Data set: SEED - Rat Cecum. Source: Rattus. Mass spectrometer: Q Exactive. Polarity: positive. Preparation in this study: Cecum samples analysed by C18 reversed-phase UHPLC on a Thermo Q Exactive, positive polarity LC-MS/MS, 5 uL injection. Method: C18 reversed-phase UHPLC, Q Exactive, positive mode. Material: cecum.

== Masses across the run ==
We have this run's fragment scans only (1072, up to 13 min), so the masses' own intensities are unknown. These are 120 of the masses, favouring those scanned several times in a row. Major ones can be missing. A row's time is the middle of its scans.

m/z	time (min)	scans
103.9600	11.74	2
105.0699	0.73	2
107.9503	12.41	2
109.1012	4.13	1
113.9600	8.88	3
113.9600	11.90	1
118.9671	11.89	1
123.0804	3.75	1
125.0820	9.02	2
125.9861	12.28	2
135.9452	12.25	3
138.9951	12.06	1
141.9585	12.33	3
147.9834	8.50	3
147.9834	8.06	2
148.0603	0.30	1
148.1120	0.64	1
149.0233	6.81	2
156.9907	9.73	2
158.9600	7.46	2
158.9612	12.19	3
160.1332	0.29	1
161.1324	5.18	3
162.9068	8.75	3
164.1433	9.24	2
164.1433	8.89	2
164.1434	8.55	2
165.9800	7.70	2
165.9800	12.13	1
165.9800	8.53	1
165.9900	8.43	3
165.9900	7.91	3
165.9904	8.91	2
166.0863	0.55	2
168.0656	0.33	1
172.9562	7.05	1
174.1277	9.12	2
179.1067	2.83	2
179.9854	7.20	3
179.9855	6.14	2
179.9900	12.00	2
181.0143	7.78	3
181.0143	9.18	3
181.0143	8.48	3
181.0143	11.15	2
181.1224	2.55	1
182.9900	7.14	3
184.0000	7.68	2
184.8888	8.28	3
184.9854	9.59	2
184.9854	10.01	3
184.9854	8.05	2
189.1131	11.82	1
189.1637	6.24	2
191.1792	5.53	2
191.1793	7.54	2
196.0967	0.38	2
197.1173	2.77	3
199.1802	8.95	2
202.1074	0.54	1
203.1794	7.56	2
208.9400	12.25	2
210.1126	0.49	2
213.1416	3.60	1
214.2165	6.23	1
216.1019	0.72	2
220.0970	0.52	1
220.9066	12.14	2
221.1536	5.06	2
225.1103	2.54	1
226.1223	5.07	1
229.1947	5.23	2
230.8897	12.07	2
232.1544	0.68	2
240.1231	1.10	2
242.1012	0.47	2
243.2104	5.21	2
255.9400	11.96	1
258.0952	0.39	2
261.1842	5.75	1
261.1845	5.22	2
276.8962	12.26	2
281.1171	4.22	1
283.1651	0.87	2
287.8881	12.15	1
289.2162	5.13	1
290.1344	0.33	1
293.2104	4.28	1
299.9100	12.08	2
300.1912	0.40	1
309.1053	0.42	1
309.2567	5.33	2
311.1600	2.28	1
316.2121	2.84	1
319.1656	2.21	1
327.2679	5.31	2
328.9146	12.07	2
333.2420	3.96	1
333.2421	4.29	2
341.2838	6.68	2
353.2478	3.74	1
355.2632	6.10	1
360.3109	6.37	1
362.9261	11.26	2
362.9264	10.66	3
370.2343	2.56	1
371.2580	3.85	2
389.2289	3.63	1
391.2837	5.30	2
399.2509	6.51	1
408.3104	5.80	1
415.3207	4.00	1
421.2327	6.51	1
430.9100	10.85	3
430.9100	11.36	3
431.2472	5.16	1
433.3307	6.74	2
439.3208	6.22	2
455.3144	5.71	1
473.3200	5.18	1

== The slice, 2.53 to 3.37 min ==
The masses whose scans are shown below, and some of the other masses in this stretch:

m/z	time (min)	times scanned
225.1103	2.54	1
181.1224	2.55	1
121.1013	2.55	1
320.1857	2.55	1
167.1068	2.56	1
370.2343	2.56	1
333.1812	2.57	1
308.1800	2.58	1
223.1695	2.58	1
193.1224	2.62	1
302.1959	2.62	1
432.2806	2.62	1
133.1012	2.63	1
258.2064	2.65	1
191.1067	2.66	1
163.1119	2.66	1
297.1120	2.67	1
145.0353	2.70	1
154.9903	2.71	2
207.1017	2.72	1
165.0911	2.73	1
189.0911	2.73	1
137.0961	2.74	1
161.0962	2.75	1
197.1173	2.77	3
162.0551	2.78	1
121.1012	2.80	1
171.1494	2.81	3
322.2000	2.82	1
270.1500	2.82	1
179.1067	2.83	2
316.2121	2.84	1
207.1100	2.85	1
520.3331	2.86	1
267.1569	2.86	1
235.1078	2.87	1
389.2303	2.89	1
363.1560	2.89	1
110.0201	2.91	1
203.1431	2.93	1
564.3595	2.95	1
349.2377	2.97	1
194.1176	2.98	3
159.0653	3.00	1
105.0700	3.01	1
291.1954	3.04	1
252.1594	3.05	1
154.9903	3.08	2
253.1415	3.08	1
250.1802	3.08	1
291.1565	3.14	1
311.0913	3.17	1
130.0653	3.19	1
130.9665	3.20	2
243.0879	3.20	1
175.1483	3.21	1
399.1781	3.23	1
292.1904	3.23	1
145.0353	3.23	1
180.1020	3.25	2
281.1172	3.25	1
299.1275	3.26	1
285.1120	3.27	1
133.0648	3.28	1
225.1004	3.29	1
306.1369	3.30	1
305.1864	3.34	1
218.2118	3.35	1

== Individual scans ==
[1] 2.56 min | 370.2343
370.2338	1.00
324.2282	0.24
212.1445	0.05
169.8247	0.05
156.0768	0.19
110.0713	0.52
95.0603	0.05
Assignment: Ion formula probably C18H32N3O5+. Likely class: Carboxylic acids and derivatives.
Peaks:
  95.0603 = C5H7N2+
  110.0713 = C5H8N3+
  156.0768 = C6H10N3O2+
  324.2282 = C17H30N3O3+ (CH2O2 lost)
  370.2338 = C18H32N3O5+ precursor

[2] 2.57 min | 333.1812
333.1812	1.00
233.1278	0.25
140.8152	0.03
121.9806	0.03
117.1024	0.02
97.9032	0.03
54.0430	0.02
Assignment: Ion formula probably C18H25N2O4+.
Peaks:
  117.1024 = C5H13N2O+
  233.1278 = C13H17N2O2+ (C5H8O2 lost)
  333.1812 = C18H25N2O4+ precursor

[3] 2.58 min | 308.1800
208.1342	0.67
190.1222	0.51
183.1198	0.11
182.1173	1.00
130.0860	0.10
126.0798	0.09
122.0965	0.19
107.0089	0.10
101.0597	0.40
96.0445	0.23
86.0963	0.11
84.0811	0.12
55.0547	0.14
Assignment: Low-mass fragments fit 130.0860 C6H12NO2+, 122.0965 C8H12N+, 101.0597 C5H9O2+, 96.0445 C5H6NO+, 86.0963 C5H12N+, 84.0811 C5H10N+, 55.0547 C4H7+.

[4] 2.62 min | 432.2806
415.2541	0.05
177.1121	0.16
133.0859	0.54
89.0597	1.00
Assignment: [M+NH4]+ of C18H38O10, probably Nonaethylene glycol, OCCOCCOCCOCCOCCOCCOCCOCCOCCO. Likely class: Organooxygen compounds.
Peaks:
  89.0597 = C4H9O2+
  133.0859 = C6H13O3+
  177.1121 = C8H17O4+
  415.2541 = C18H39O10+ (NH3 lost)
Candidates for C18H38O10 [M+NH4]+, with the chance of each:
  Nonaethylene glycol, OCCOCCOCCOCCOCCOCCOCCOCCOCCO 87%
  none of these 13%

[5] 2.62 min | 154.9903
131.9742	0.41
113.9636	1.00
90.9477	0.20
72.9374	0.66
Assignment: Reads as inorganic or metal-containing ion.

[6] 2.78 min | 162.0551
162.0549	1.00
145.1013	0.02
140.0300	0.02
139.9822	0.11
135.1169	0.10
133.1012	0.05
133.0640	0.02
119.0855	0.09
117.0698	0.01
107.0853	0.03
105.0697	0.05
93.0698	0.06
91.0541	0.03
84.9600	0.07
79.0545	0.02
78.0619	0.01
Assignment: Ion formula probably C9H8NO2+. A better scan would help confirm this.

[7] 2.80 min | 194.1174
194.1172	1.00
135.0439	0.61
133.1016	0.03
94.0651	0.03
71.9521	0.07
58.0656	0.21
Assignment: Tentatively (4-carboxyphenyl)methyl-trimethylazanium, C[N+](C)(C)Cc1ccc(C(=O)O)cc1 (C11H16NO2, [M]+).
Peaks:
  58.0656 = C3H8N+ (C8H8O2 lost)
  94.0651 = C6H8N+ (C5H8O2 lost)
  133.1016 = C10H13+ (CH3NO2 lost)
  135.0439 = C8H7O2+ (C3H9N lost)
  194.1172 = C11H16NO2+ precursor
Candidates for C11H16NO2 [M]+, with the chance of each:
  (4-carboxyphenyl)methyl-trimethylazanium, C[N+](C)(C)Cc1ccc(C(=O)O)cc1 56%
  (3-carboxyphenyl)methyl-trimethylazanium, C[N+](C)(C)Cc1cccc(C(=O)O)c1 6%
  none of these 38%

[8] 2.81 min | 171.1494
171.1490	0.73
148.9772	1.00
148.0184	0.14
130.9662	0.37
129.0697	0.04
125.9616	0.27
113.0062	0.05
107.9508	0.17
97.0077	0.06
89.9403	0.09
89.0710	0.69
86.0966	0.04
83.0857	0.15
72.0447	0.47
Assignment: Ion formula probably C9H19N2O+.

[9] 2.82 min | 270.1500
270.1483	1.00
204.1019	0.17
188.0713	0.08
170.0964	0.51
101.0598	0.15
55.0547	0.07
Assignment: C17H20NO2+; most likely C17H19NO2 as [M+H]+. No structure assigned.
Peaks:
  55.0547 = C4H7+
  101.0598 = C5H9O2+ (C12H11N lost)
  170.0964 = C12H12N+ (C5H8O2 lost)
  188.0713 = C11H10NO2+ (C6H10 lost)
  204.1019 = C12H14NO2+ (C5H6 lost)
  270.1483 = C17H20NO2+ precursor

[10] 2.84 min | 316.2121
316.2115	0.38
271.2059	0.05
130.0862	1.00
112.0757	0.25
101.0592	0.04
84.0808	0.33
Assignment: C16H30NO5+; most likely C16H29NO5 as [M+H]+. No structure assigned.
Peaks:
  84.0808 = C5H10N+
  101.0592 = C5H9O2+
  112.0757 = C6H10NO+
  130.0862 = C6H12NO2+ (C10H18O3 lost)
  316.2115 = C16H30NO5+ precursor

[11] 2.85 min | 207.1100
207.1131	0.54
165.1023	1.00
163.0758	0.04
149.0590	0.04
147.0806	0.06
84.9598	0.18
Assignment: C11H15N2O2+; most likely C11H14N2O2 as [M+H]+. No structure assigned.
Peaks:
  147.0806 = C10H11O+ (CH4N2O lost)
  149.0590 = C9H9O2+ (C2H6N2 lost)
  163.0758 = C10H11O2+ (CH4N2 lost)
  165.1023 = C9H13N2O+ (C2H2O lost)
  207.1131 = C11H15N2O2+ precursor

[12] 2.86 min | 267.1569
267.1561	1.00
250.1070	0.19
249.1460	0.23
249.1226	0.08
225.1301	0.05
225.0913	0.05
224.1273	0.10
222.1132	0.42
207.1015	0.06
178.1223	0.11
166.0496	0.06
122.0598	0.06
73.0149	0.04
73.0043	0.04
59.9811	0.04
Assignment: Ion formula probably C13H24NaO4+.

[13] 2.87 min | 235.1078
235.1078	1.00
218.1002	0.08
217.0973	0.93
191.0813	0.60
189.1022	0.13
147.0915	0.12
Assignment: Tentatively 4-(2-hydroxyethyl)-6,7-dimethyl-1H-quinoxaline-2,3-dione, Cc1cc2[nH]c(=O)c(=O)n(CCO)c2cc1C (C12H14N2O3, [M+H]+).
Peaks:
  147.0915 = C9H11N2+ (C3H4O3 lost)
  189.1022 = C11H13N2O+ (CH2O2 lost)
  191.0813 = C10H11N2O2+ (C2H4O lost)
  217.0973 = C12H13N2O2+ (H2O lost)
  235.1078 = C12H15N2O3+ precursor
Candidates for C12H14N2O3 [M+H]+, with the chance of each:
  4-(2-hydroxyethyl)-6,7-dimethyl-1H-quinoxaline-2,3-dione, Cc1cc2[nH]c(=O)c(=O)n(CCO)c2cc1C 56%
  none of these 44%

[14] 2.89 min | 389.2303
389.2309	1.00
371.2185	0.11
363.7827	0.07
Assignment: C21H34NaO5+; most likely C21H34O5 as [M+Na]+. No structure assigned. A better scan would help confirm this.
Peaks:
  371.2185 = C21H32NaO4+ (H2O lost)
  389.2309 = C21H34NaO5+ precursor
Candidates for C21H34O5 [M+Na]+, with the chance of each:
  Arbaprostil, CCCCCC(C)(O)C=CC1C(O)CC(=O)C1CC=CCCCC(=O)O 36%
  none of these 64%

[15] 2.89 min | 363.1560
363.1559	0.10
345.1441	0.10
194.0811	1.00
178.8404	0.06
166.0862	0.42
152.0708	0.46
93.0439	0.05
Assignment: Ion formula probably C18H23N2O6+.
Peaks:
  93.0439 = C5H5N2+
  152.0708 = C8H10NO2+
  166.0862 = C9H12NO2+ (C9H11NO4 lost)
  194.0811 = C10H12NO3+ (C8H11NO3 lost)
  345.1441 = C18H21N2O5+ (H2O lost)
  363.1559 = C18H23N2O6+ precursor

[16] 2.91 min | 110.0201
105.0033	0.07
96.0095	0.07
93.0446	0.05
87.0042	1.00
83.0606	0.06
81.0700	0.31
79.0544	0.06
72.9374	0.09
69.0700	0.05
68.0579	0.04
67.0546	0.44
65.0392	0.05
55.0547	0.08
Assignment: Reads as inorganic or metal-containing ion. A better scan would help confirm this.

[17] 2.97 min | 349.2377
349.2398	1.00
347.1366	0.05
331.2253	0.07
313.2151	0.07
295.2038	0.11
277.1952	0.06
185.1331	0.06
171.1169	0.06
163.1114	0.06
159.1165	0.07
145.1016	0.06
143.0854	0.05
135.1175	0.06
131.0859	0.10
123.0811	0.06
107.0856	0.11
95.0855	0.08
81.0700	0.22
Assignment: Low-mass fragments fit 171.1169 C13H15+, 163.1114 C11H15O+, 159.1165 C12H15+, 145.1016 C11H13+, 143.0854 C11H11+, 131.0859 C10H11+, 123.0811 C8H11O+, 107.0856 C8H11+, 95.0855 C7H11+, 81.0700 C6H9+.

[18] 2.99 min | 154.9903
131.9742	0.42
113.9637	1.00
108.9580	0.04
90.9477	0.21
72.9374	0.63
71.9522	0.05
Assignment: Reads as inorganic or metal-containing ion.

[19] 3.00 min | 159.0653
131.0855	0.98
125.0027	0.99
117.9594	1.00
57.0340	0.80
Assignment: Ion formula probably C7H11O4+. A better scan would help confirm this.

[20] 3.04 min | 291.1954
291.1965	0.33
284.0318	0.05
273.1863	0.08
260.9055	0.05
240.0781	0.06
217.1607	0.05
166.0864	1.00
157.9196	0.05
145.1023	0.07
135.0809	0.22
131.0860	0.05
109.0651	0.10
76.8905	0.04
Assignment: Ion formula C18H27O3+; adduct and structure open. A better scan would help confirm this. Some main peaks are unassigned, so the spectrum may be mixed.

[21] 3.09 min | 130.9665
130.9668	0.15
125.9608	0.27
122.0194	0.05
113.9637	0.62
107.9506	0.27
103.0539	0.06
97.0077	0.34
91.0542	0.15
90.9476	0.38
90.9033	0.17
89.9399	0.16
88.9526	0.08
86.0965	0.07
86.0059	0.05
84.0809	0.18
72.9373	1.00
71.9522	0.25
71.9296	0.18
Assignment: Reads as inorganic or metal-containing ion.

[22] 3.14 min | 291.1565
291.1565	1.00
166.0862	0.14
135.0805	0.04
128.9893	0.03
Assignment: Ion formula probably C15H24NaO4+. A better scan would help confirm this.

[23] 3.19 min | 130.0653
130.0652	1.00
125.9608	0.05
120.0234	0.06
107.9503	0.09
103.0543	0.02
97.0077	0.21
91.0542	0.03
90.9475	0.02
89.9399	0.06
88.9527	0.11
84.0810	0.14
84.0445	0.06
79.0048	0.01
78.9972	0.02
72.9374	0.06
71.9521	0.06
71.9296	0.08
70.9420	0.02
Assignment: Ion formula probably C9H8N+. This ion alone may not settle the call.

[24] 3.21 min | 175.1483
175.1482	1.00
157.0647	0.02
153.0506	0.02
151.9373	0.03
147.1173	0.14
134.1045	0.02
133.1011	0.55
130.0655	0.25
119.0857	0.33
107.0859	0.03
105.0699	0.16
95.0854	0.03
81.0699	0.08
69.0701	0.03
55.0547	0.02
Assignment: Ion formula C13H19+; adduct and structure open.
Peaks:
  55.0547 = C4H7+ (C9H12 lost)
  69.0701 = C5H9+ (C8H10 lost)
  81.0699 = C6H9+ (C7H10 lost)
  95.0854 = C7H11+ (C6H8 lost)
  105.0699 = C8H9+ (C5H10 lost)
  107.0859 = C8H11+ (C5H8 lost)
  119.0857 = C9H11+ (C4H8 lost)
  133.1011 = C10H13+ (C3H6 lost)
  147.1173 = C11H15+ (C2H4 lost)
  175.1482 = C13H19+ precursor

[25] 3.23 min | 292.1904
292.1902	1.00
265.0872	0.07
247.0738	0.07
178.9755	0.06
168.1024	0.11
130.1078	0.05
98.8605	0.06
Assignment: Ion formula probably C17H26NO3+.

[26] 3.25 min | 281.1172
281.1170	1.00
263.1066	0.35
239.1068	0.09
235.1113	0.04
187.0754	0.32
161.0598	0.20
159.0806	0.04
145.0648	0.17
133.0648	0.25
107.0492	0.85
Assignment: Ion formula C18H17O3+; adduct and structure open.
Peaks:
  107.0492 = C7H7O+ (C11H10O2 lost)
  133.0648 = C9H9O+ (C9H8O2 lost)
  145.0648 = C10H9O+ (C8H8O2 lost)
  159.0806 = C11H11O+ (C7H6O2 lost)
  161.0598 = C10H9O2+ (C8H8O lost)
  187.0754 = C12H11O2+ (C6H6O lost)
  235.1113 = C17H15O+ (CH2O2 lost)
  239.1068 = C16H15O2+ (C2H2O lost)
  263.1066 = C18H15O2+ (H2O lost)
  281.1170 = C18H17O3+ precursor

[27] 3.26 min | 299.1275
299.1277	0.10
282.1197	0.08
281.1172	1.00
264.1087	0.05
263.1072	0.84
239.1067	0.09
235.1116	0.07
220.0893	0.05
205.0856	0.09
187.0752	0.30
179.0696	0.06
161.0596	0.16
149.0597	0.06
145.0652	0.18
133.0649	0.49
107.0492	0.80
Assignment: Enterolactone, C18H18O4, [M+H]+, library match (level 2). SMILES O=C1OCC(Cc2cccc(O)c2)C1Cc1cccc(O)c1.
Peaks:
  107.0492 = C7H7O+ (C11H12O3 lost)
  133.0649 = C9H9O+ (C9H10O3 lost)
  145.0652 = C10H9O+ (C8H10O3 lost)
  149.0597 = C9H9O2+ (C9H10O2 lost)
  161.0596 = C10H9O2+ (C8H10O2 lost)
  179.0696 = C10H11O3+ (C8H8O lost)
  187.0752 = C12H11O2+ (C6H8O2 lost)
  205.0856 = C12H13O3+ (C6H6O lost)
  235.1116 = C17H15O+ (CH2O2 + H2O lost)
  239.1067 = C16H15O2+ (C2H4O2 lost)
  263.1072 = C18H15O2+ (2 H2O lost)
  281.1172 = C18H17O3+ (H2O lost)
  299.1277 = C18H19O4+ precursor

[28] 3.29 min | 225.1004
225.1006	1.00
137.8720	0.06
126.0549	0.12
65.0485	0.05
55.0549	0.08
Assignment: Ion formula probably C12H14N2NaO+. This ion alone may not settle the call.

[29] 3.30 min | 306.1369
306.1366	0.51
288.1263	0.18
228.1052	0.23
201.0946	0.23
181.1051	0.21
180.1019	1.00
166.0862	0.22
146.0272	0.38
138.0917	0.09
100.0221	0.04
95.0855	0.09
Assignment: C13H24NO5S+; most likely C13H23NO5S as [M+H]+. No structure assigned. A better scan would help confirm this.
Peaks:
  95.0855 = C7H11+
  100.0221 = C4H6NS+
  138.0917 = C8H12NO+ (C5H12O4S lost)
  146.0272 = C5H8NO2S+ (C8H16O3 lost)
  166.0862 = C9H12NO2+
  180.1019 = C10H14NO2+
  201.0946 = C10H17O2S+ (C3H7NO3 lost)
  228.1052 = C11H18NO2S+ (C2H6O3 lost)
  288.1263 = C13H22NO4S+ (H2O lost)
  306.1366 = C13H24NO5S+ precursor

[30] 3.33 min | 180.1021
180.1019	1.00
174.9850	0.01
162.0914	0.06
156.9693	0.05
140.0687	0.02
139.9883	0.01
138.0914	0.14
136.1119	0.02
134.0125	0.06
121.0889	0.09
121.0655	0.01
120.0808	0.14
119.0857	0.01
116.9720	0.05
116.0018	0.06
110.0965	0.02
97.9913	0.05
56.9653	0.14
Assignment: Ion formula C10H14NO2+; adduct and structure open.
Peaks:
  110.0965 = C7H12N+ (C3H2O2 lost)
  119.0857 = C9H11+ (CH3NO2 lost)
  120.0808 = C8H10N+ (C2H4O2 lost)
  121.0655 = C8H9O+ (C2H5NO lost)
  121.0889 = C8H11N+•
  136.1119 = C9H14N+ (CO2 lost)
  138.0914 = C8H12NO+ (C2H2O lost)
  162.0914 = C10H12NO+ (H2O lost)
  180.1019 = C10H14NO2+ precursor

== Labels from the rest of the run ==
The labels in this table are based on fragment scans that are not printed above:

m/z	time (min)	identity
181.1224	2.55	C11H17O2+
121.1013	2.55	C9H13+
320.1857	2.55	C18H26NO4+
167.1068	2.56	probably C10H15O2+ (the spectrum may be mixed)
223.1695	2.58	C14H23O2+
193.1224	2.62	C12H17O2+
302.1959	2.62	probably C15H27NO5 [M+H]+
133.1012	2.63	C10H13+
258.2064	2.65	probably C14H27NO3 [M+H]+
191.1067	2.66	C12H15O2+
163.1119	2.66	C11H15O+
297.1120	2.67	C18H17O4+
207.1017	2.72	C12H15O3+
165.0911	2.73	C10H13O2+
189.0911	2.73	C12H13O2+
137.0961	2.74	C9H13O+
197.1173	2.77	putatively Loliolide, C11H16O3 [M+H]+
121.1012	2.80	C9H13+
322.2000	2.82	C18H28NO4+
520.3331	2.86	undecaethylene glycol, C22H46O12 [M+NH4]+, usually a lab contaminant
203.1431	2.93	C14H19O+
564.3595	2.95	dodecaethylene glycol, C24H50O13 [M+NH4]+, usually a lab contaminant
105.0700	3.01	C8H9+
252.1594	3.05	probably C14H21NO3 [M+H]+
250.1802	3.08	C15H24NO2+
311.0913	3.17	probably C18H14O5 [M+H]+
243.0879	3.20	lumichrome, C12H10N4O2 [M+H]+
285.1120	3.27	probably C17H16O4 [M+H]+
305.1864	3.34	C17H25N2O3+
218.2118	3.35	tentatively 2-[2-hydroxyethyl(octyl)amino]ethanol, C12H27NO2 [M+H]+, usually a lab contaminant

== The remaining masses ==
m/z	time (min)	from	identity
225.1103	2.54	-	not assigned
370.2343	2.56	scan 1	tentatively C18H32N3O5+
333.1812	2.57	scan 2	tentatively C18H25N2O4+
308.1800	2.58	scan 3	not assigned
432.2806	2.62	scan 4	likely Nonaethylene glycol, C18H38O10 [M+NH4]+, usually a lab contaminant
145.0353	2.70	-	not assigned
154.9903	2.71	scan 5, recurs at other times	probably an inorganic or metal-containing ion (perhaps background, or a peak's tail)
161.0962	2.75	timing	probably [M+H-2H2O]+ of the molecule that gives 197.1173 (putatively Loliolide)
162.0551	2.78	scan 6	tentatively C9H8NO2+
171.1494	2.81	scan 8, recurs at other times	tentatively C9H19N2O+ (perhaps background, or a peak's tail)
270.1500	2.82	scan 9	probably C17H19NO2 [M+H]+
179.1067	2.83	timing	probably [M+H-H2O]+ of the molecule that gives 197.1173 (putatively Loliolide)
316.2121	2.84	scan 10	probably C16H29NO5 [M+H]+
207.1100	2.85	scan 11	probably C11H14N2O2 [M+H]+
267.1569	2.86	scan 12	tentatively C13H24NaO4+
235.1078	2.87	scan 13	tentatively 4-(2-hydroxyethyl)-6,7-dimethyl-1H-quinoxaline-2,3-dione, C12H14N2O3 [M+H]+
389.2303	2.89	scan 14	probably C21H34O5 [M+Na]+
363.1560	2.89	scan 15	tentatively C18H23N2O6+
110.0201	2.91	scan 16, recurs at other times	probably an inorganic or metal-containing ion (perhaps background, or a peak's tail)
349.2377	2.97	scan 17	not assigned
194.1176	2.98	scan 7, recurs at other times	tentatively (4-carboxyphenyl)methyl-trimethylazanium, C11H16NO2 [M]+, usually a lab contaminant (perhaps background, or a peak's tail)
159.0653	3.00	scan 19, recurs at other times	tentatively C7H11O4+ (perhaps background, or a peak's tail)
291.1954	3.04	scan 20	probably C18H27O3+ (the spectrum may be mixed)
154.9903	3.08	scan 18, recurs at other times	probably an inorganic or metal-containing ion (perhaps background, or a peak's tail)
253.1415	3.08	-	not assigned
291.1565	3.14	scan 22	tentatively C15H24NaO4+
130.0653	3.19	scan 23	tentatively C9H8N+
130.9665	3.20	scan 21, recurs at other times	probably an inorganic or metal-containing ion (perhaps background, or a peak's tail)
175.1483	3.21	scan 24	C13H19+
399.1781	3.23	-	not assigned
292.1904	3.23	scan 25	tentatively C17H26NO3+
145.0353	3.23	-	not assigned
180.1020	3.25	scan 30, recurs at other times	C10H14NO2+ (perhaps background, or a peak's tail)
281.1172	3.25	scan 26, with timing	probably [M+H-H2O]+ of the molecule that gives 299.1275 (putatively Enterolactone)
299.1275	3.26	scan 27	putatively Enterolactone, C18H18O4 [M+H]+
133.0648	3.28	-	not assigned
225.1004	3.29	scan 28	tentatively C12H14N2NaO+
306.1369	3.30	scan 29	probably C13H23NO5S [M+H]+

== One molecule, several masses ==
- At 2.77 min, 3 masses probably come from one molecule, putatively Loliolide (C11H16O3): 197.1173 [M+H]+, 179.1067 [M+H-H2O]+ and 161.0962 [M+H-2H2O]+.
- At 3.26 min, 2 masses probably come from one molecule, putatively Enterolactone (C18H18O4): 299.1275 [M+H]+ and 281.1172 [M+H-H2O]+.